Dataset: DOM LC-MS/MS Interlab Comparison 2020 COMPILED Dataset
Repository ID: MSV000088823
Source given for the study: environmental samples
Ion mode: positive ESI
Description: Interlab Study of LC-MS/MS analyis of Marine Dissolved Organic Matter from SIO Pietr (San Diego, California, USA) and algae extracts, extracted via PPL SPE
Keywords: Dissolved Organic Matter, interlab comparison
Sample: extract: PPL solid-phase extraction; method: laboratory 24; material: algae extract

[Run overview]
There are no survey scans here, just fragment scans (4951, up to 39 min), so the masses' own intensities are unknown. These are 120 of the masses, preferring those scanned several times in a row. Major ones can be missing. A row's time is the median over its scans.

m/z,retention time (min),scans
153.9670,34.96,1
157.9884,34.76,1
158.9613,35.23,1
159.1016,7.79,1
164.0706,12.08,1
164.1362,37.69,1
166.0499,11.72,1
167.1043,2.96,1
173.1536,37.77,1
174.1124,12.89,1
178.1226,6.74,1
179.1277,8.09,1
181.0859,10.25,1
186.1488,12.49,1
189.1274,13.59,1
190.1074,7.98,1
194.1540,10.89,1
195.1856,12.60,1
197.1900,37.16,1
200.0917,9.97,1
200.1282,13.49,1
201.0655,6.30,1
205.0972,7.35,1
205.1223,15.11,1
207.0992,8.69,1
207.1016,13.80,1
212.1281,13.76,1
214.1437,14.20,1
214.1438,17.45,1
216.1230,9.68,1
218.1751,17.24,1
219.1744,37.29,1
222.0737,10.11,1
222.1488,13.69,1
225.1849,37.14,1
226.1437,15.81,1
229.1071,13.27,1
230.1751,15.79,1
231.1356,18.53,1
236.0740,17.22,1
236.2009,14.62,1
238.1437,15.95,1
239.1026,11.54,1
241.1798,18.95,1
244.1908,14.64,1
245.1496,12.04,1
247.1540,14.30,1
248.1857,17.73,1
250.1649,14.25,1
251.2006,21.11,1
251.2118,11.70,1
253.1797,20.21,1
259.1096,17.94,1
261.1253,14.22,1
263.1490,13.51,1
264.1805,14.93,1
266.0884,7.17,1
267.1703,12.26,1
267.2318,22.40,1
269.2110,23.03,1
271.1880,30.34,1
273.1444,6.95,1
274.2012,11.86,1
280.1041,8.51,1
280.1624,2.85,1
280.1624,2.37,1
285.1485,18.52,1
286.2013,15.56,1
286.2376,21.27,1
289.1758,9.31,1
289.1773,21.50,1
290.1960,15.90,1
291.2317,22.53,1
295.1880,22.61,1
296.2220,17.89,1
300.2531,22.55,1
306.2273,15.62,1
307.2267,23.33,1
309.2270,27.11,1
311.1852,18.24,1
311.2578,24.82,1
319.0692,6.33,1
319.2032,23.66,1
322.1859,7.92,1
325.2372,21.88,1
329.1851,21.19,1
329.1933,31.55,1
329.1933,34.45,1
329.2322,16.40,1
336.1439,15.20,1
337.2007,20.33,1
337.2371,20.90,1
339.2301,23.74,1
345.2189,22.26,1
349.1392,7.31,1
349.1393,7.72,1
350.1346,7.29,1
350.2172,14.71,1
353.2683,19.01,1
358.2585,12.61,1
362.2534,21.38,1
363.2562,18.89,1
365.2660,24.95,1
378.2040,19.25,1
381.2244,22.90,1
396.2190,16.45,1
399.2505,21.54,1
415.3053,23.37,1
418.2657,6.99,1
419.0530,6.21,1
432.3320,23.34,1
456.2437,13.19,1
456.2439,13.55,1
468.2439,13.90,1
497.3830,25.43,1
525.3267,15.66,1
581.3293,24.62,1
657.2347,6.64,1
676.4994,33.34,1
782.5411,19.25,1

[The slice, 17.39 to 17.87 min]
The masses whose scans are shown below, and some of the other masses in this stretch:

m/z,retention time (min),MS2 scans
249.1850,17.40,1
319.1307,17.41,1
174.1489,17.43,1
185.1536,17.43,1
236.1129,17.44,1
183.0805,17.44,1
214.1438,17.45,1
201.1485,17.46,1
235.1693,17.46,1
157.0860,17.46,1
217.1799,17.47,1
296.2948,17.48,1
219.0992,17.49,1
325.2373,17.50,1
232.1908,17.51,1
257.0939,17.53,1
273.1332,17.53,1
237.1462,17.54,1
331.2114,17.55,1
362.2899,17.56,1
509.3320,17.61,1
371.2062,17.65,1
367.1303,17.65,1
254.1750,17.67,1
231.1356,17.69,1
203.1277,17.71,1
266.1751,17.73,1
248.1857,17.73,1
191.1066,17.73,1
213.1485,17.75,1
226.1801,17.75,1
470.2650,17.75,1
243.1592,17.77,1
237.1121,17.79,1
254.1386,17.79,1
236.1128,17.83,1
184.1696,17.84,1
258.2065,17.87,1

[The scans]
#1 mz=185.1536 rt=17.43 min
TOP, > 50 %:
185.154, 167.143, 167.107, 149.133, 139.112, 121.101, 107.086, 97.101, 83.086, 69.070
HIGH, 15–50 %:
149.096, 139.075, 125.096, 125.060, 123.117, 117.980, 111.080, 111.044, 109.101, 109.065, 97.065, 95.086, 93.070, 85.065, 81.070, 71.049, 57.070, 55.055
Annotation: The ion is C11H21O2+. Confidence 1.00.
Fragment ions: 55.055 = C4H7+; 57.070 = C4H9+; 69.070 = C5H9+; 71.049 = C4H7O+; 81.070 = C6H9+; 83.086 = C6H11+; 85.065 = C5H9O+; 93.070 = C7H9+; 95.086 = C7H11+; 97.065 = C6H9O+; 97.101 = C7H13+; 107.086 = C8H11+; 109.101 = C8H13+; 111.080 = C7H11O+; 123.117 = C9H15+; 125.096 = C8H13O+; 139.112 = C9H15O+; 149.133 = C11H17+; 167.143 = C11H19O+; 185.154 = C11H21O2+ precursor

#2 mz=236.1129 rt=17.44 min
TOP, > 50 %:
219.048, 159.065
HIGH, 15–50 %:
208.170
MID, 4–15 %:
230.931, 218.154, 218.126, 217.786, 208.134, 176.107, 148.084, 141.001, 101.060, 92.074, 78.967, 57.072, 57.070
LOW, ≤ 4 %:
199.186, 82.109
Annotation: Best ion formula, uncertain: C9H18NO6+. The call may need more than this one scan. Confidence 0.84.
Fragment ions: 57.070 = C4H9+; 101.060 = C5H9O2+; 159.065 = C7H11O4+
Chance of each structure for C9H14O6 [M+NH4]+: triacetin, CC(=O)OCC(COC(C)=O)OC(C)=O (0.53); 1,1-diacetyloxypropan-2-yl acetate, CC(=O)OC(C)C(OC(C)=O)OC(C)=O (0.10); other (0.37)

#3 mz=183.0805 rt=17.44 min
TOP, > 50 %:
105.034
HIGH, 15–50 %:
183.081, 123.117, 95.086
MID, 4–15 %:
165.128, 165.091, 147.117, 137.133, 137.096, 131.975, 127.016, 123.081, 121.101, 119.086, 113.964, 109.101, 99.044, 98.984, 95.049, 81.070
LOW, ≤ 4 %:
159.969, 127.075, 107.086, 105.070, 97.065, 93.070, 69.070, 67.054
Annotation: Tentatively Benzophenone, O=C(c1ccccc1)c1ccccc1 or a related isomer (C13H10O, [M+H]+). Confidence 0.50.
Fragment ions: 95.049 = C6H7O+; 105.034 = C7H5O+; 183.081 = C13H11O+ precursor
Chance of each structure for C13H10O [M+H]+: Benzophenone, O=C(c1ccccc1)c1ccccc1 (0.36); other (0.64)

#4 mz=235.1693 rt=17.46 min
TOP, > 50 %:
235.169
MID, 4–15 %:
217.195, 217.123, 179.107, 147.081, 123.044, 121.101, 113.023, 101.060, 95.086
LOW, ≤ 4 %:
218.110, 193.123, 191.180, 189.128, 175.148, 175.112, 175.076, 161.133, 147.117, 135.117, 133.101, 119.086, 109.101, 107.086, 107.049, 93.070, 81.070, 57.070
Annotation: Ion C15H23O2+, likely [M+H]+ of C15H22O2; structure open. Confidence 0.85.
Fragment ions: 57.070 = C4H9+; 81.070 = C6H9+; 93.070 = C7H9+; 95.086 = C7H11+; 101.060 = C5H9O2+; 107.049 = C7H7O+; 107.086 = C8H11+; 109.101 = C8H13+; 119.086 = C9H11+; 123.044 = C7H7O2+; 133.101 = C10H13+; 135.117 = C10H15+; 147.081 = C10H11O+; 147.117 = C11H15+; 161.133 = C12H17+; 175.112 = C12H15O+; 175.148 = C13H19+; 179.107 = C11H15O2+; 189.128 = C13H17O+; 191.180 = C14H23+; 193.123 = C12H17O2+; 235.169 = C15H23O2+ precursor
Chance of each structure for C15H22O2 [M+H]+: 3,5-Ditert-butyl-4-hydroxybenzaldehyde, CC(C)(C)c1cc(C=O)cc(C(C)(C)C)c1O (0.16); other (0.84)

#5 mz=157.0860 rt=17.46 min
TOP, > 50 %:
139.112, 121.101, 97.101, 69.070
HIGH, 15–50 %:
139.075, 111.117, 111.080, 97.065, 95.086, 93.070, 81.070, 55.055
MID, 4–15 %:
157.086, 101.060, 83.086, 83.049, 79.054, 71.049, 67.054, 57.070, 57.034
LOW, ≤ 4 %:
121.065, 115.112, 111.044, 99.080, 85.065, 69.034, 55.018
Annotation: Ion C8H13O3+, likely [M+H]+ of C8H12O3; structure open. Confidence 0.76.
Fragment ions: 55.055 = C4H7+; 57.034 = C3H5O+; 57.070 = C4H9+; 67.054 = C5H7+; 69.070 = C5H9+; 71.049 = C4H7O+; 79.054 = C6H7+; 81.070 = C6H9+; 83.049 = C5H7O+; 83.086 = C6H11+; 93.070 = C7H9+; 95.086 = C7H11+; 97.065 = C6H9O+; 101.060 = C5H9O2+; 111.080 = C7H11O+; 139.075 = C8H11O2+; 157.086 = C8H13O3+ precursor

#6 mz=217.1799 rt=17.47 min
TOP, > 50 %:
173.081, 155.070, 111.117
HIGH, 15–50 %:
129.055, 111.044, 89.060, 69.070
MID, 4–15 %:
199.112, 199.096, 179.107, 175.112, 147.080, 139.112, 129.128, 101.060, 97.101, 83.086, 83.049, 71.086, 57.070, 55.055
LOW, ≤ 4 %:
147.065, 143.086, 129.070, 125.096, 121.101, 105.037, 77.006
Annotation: Ion C12H25O3+, likely [M+H]+ of C12H24O3; structure open.

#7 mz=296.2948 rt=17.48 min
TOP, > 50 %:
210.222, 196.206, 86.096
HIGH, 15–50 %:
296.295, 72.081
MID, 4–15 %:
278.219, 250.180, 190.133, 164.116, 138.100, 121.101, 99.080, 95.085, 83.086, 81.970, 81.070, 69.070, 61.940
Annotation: Ion C19H38NO+, likely [M+H]+ of C19H37NO; structure open. Confidence 0.77.
Fragment ions: 69.070 = C5H9+; 72.081 = C4H10N+; 81.070 = C6H9+; 83.086 = C6H11+; 86.096 = C5H12N+; 95.085 = C7H11+; 99.080 = C6H11O+; 196.206 = C13H26N+; 210.222 = C14H28N+; 296.295 = C19H38NO+ precursor

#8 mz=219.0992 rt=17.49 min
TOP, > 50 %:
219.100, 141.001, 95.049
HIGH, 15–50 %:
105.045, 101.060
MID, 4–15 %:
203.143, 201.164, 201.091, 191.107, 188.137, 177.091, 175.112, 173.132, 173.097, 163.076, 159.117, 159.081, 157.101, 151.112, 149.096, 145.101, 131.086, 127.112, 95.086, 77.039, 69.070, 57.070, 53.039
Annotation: The ion is C11H16NaO3+. Another ion of the same compound would help confirm this.

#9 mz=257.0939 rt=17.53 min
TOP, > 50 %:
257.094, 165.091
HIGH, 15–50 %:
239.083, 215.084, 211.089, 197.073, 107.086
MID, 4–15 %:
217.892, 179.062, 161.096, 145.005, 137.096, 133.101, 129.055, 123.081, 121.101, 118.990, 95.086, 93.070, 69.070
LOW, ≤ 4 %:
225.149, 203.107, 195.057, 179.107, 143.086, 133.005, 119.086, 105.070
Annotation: The ion is C13H18ClO3+. Confidence 0.94.
Fragment ions: 69.070 = C5H9+; 93.070 = C7H9+; 95.086 = C7H11+; 107.086 = C8H11+; 118.990 = C4H4ClO2+; 123.081 = C8H11O+; 129.055 = C6H9O3+; 133.101 = C10H13+; 137.096 = C9H13O+; 145.005 = C6H6ClO2+; 161.096 = C11H13O+; 165.091 = C10H13O2+; 179.062 = C11H12Cl+; 197.073 = C11H14ClO+; 211.089 = C12H16ClO+; 215.084 = C11H16ClO2+; 239.083 = C13H16ClO2+; 257.094 = C13H18ClO3+ precursor

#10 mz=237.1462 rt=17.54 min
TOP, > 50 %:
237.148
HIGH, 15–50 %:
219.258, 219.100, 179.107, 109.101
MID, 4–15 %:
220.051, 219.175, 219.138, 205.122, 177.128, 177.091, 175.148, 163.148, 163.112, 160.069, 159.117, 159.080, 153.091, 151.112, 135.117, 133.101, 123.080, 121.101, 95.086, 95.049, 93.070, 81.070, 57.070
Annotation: Ion C12H22NaO3+, likely [M+Na]+ of C12H22O3; structure open. Another ion of the same compound would help confirm this. Confidence 0.90.
Fragment ions: 57.070 = C4H9+; 81.070 = C6H9+; 93.070 = C7H9+; 95.049 = C6H7O+; 95.086 = C7H11+; 109.101 = C8H13+; 123.080 = C8H11O+; 133.101 = C10H13+; 135.117 = C10H15+; 151.112 = C10H15O+; 153.091 = C9H13O2+; 159.117 = C12H15+; 163.112 = C11H15O+; 163.148 = C12H19+; 177.128 = C12H17O+; 237.148 = C12H22NaO3+ precursor

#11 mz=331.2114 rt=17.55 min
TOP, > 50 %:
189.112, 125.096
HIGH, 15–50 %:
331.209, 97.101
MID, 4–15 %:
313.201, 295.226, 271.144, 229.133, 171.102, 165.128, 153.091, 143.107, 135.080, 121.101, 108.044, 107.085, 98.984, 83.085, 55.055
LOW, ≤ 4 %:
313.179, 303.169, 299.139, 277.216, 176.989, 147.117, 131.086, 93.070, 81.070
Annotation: Ion C17H31O6+, likely [M+H]+ of C17H30O6; structure open. Confidence 0.94.
Fragment ions: 55.055 = C4H7+; 83.085 = C6H11+; 97.101 = C7H13+; 107.085 = C8H11+; 125.096 = C8H13O+; 135.080 = C9H11O+; 143.107 = C8H15O2+; 153.091 = C9H13O2+; 165.128 = C11H17O+; 171.102 = C9H15O3+; 189.112 = C9H17O4+; 313.201 = C17H29O5+; 331.209 = C17H31O6+ precursor
Chance of each structure for C17H30O6 [M+H]+: O=C(O)CCCCCCCOC(=O)CCCCCCCC(=O)O (in silico) (0.10); other (0.90)

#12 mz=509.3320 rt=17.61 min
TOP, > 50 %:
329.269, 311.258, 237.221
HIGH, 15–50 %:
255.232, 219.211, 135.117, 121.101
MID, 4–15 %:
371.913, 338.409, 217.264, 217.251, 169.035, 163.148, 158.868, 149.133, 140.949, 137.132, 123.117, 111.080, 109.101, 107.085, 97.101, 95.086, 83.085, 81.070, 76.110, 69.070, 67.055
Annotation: Ion C25H49O10+, likely [M+H]+ of C25H48O10; structure open. Confidence 0.97.
Fragment ions: 67.055 = C5H7+; 69.070 = C5H9+; 81.070 = C6H9+; 83.085 = C6H11+; 95.086 = C7H11+; 97.101 = C7H13+; 107.085 = C8H11+; 109.101 = C8H13+; 111.080 = C7H11O+; 123.117 = C9H15+; 135.117 = C10H15+; 137.132 = C10H17+; 149.133 = C11H17+; 163.148 = C12H19+; 169.035 = C4H9O7+; 219.211 = C16H27+; 237.221 = C16H29O+; 255.232 = C16H31O2+; 311.258 = C19H35O3+; 329.269 = C19H37O4+

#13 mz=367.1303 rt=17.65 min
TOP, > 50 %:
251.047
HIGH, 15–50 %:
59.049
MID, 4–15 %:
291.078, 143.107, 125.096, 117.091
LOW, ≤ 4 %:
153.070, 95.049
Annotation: Ion C18H24O6P+, likely [M+H]+ of C18H23O6P; structure open. Confidence 0.96.
Fragment ions: 59.049 = C3H7O+; 117.091 = C6H13O2+; 125.096 = C8H13O+; 143.107 = C8H15O2+; 251.047 = C12H12O4P+; 291.078 = C15H16O4P+

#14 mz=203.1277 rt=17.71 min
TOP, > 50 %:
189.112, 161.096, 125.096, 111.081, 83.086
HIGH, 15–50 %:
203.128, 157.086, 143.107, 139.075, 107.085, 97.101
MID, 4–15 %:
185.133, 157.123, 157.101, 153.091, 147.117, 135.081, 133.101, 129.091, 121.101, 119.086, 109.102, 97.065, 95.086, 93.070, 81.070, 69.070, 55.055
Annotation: [M+H]+ of C10H18O4; probably Sebacic acid, O=C(O)CCCCCCCCC(=O)O or a near isomer. Confidence 0.70.
Fragment ions: 55.055 = C4H7+; 69.070 = C5H9+; 81.070 = C6H9+; 83.086 = C6H11+; 93.070 = C7H9+; 95.086 = C7H11+; 97.065 = C6H9O+; 97.101 = C7H13+; 107.085 = C8H11+; 109.102 = C8H13+; 111.081 = C7H11O+; 119.086 = C9H11+; 125.096 = C8H13O+; 129.091 = C7H13O2+; 135.081 = C9H11O+; 139.075 = C8H11O2+; 143.107 = C8H15O2+; 153.091 = C9H13O2+; 157.086 = C8H13O3+; 157.123 = C9H17O2+; 189.112 = C9H17O4+; 203.128 = C10H19O4+ precursor
Chance of each structure for C10H18O4 [M+H]+: Sebacic acid, O=C(O)CCCCCCCCC(=O)O (0.18); COC(=O)CCCCCCCC(=O)O (0.05); other (0.77)

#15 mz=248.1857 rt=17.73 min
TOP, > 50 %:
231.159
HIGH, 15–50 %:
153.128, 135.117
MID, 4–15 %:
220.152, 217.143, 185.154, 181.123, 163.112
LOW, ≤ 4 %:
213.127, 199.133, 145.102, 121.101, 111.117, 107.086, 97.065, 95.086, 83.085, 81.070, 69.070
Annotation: Ion C12H26NO4+, likely [M+NH4]+ of C12H22O4; structure open. Confidence 0.99.
Fragment ions: 135.117 = C10H15+; 153.128 = C10H17O+; 163.112 = C11H15O+; 181.123 = C11H17O2+; 185.154 = C11H21O2+; 217.143 = C11H21O4+; 231.159 = C12H23O4+

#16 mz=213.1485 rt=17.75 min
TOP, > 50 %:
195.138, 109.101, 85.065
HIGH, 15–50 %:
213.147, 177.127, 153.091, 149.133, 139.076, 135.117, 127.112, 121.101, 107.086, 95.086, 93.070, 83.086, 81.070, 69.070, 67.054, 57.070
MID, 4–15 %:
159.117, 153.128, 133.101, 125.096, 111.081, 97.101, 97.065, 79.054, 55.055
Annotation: The ion is C12H21O3+. A better scan would help confirm this. Confidence 0.98.
Fragment ions: 55.055 = C4H7+; 57.070 = C4H9+; 67.054 = C5H7+; 69.070 = C5H9+; 79.054 = C6H7+; 81.070 = C6H9+; 83.086 = C6H11+; 85.065 = C5H9O+; 93.070 = C7H9+; 95.086 = C7H11+; 97.065 = C6H9O+; 97.101 = C7H13+; 107.086 = C8H11+; 109.101 = C8H13+; 111.081 = C7H11O+; 125.096 = C8H13O+; 127.112 = C8H15O+; 133.101 = C10H13+; 135.117 = C10H15+; 139.076 = C8H11O2+; 149.133 = C11H17+; 153.091 = C9H13O2+; 153.128 = C10H17O+; 159.117 = C12H15+; 177.127 = C12H17O+; 195.138 = C12H19O2+; 213.147 = C12H21O3+ precursor

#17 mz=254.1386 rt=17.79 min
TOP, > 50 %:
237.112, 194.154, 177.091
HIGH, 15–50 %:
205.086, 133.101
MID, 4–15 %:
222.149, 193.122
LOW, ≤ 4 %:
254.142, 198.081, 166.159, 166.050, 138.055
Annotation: The ion is C13H20NO4+. Confidence 0.97.
Fragment ions: 133.101 = C10H13+; 177.091 = C11H13O2+; 193.122 = C12H17O2+; 205.086 = C12H13O3+; 237.112 = C13H17O4+; 254.142 = C13H20NO4+ precursor

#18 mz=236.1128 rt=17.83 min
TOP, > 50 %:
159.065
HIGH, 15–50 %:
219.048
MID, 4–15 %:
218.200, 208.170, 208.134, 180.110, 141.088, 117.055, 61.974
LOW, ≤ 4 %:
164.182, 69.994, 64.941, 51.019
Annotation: [M+NH4]+ of C9H14O6; best candidate, uncertain: triacetin, CC(=O)OCC(COC(C)=O)OC(C)=O. A better scan would help confirm this. Confidence 0.68.
Fragment ions: 117.055 = C5H9O3+; 159.065 = C7H11O4+
Chance of each structure for C9H14O6 [M+NH4]+: triacetin, CC(=O)OCC(COC(C)=O)OC(C)=O (0.68); 1,1-diacetyloxypropan-2-yl acetate, CC(=O)OC(C)C(OC(C)=O)OC(C)=O (0.12); other (0.20)

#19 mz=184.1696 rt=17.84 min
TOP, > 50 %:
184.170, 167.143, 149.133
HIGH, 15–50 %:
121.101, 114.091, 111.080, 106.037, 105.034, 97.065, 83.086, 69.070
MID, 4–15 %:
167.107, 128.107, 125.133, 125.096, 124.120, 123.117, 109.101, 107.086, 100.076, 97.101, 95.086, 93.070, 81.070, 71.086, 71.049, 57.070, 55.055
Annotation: The ion is C11H22NO+. Confidence 1.00.
Fragment ions: 55.055 = C4H7+; 57.070 = C4H9+; 69.070 = C5H9+; 71.049 = C4H7O+; 71.086 = C5H11+; 81.070 = C6H9+; 83.086 = C6H11+; 93.070 = C7H9+; 95.086 = C7H11+; 97.065 = C6H9O+; 97.101 = C7H13+; 100.076 = C5H10NO+; 107.086 = C8H11+; 109.101 = C8H13+; 111.080 = C7H11O+; 114.091 = C6H12NO+; 123.117 = C9H15+; 125.096 = C8H13O+; 125.133 = C9H17+; 128.107 = C7H14NO+; 149.133 = C11H17+; 167.143 = C11H19O+; 184.170 = C11H22NO+ precursor
Chance of each structure for C11H23NO2 [M+H-H2O]+: 3-hydroxyundecanamide, CCCCCCCCC(O)CC(N)=O (0.05); other (0.95)

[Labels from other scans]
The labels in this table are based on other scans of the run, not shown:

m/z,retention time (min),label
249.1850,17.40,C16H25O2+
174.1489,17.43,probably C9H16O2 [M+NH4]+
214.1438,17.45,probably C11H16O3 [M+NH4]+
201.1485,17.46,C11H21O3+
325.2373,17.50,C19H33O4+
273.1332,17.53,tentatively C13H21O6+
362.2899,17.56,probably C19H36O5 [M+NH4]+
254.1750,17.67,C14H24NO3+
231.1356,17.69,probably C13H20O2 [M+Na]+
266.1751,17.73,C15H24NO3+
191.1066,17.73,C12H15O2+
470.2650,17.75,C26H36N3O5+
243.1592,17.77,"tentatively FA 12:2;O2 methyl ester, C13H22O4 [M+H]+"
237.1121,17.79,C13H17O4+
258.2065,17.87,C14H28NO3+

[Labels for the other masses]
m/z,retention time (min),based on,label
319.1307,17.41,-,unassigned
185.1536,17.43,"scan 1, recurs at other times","C11H21O2+ (perhaps background, or a peak's tail)"
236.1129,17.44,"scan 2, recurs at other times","tentatively C9H18NO6+ (perhaps background, or a peak's tail)"
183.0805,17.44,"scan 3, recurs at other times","tentatively Benzophenone or an isomer, C13H10O [M+H]+, usually a lab contaminant (perhaps background, or a peak's tail)"
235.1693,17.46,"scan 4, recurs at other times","probably C15H22O2 [M+H]+ (perhaps background, or a peak's tail)"
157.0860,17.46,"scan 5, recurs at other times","probably C8H12O3 [M+H]+ (perhaps background, or a peak's tail)"
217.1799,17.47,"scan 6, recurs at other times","probably C12H24O3 [M+H]+ (perhaps background, or a peak's tail)"
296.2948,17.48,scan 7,probably C19H37NO [M+H]+
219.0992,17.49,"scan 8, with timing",probably [M+Na]+ of the molecule that gives 214.1438 (C11H16O3)
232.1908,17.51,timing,probably [M+NH4]+ of the molecule that gives 237.1462 (C12H22O3)
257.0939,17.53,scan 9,C13H18ClO3+
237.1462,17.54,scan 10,probably C12H22O3 [M+Na]+
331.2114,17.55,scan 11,probably C17H30O6 [M+H]+
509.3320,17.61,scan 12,probably C25H48O10 [M+H]+
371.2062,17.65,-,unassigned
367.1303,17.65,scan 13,probably C18H23O6P [M+H]+
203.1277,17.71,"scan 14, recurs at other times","likely Sebacic acid or an isomer, C10H18O4 [M+H]+ (perhaps background, or a peak's tail)"
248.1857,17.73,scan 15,probably C12H22O4 [M+NH4]+
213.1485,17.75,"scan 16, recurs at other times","probably C12H21O3+ (perhaps background, or a peak's tail)"
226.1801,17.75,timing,probably [M+NH4]+ of the molecule that gives 231.1356 (C13H20O2)
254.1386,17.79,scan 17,C13H20NO4+
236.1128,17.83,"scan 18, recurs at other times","tentatively triacetin, C9H14O6 [M+NH4]+ (perhaps background, or a peak's tail)"
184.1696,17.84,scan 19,C11H22NO+

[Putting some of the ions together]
- At 17.45 min, 2 masses probably come from one molecule, C11H16O3: 214.1438 [M+NH4]+ and 219.0992 [M+Na]+.
- At 17.54 min, 2 masses probably come from one molecule, C12H22O3: 237.1462 [M+Na]+ and 232.1908 [M+NH4]+.
- At 17.69 min, 2 masses probably come from one molecule, C13H20O2: 231.1356 [M+Na]+ and 226.1801 [M+NH4]+.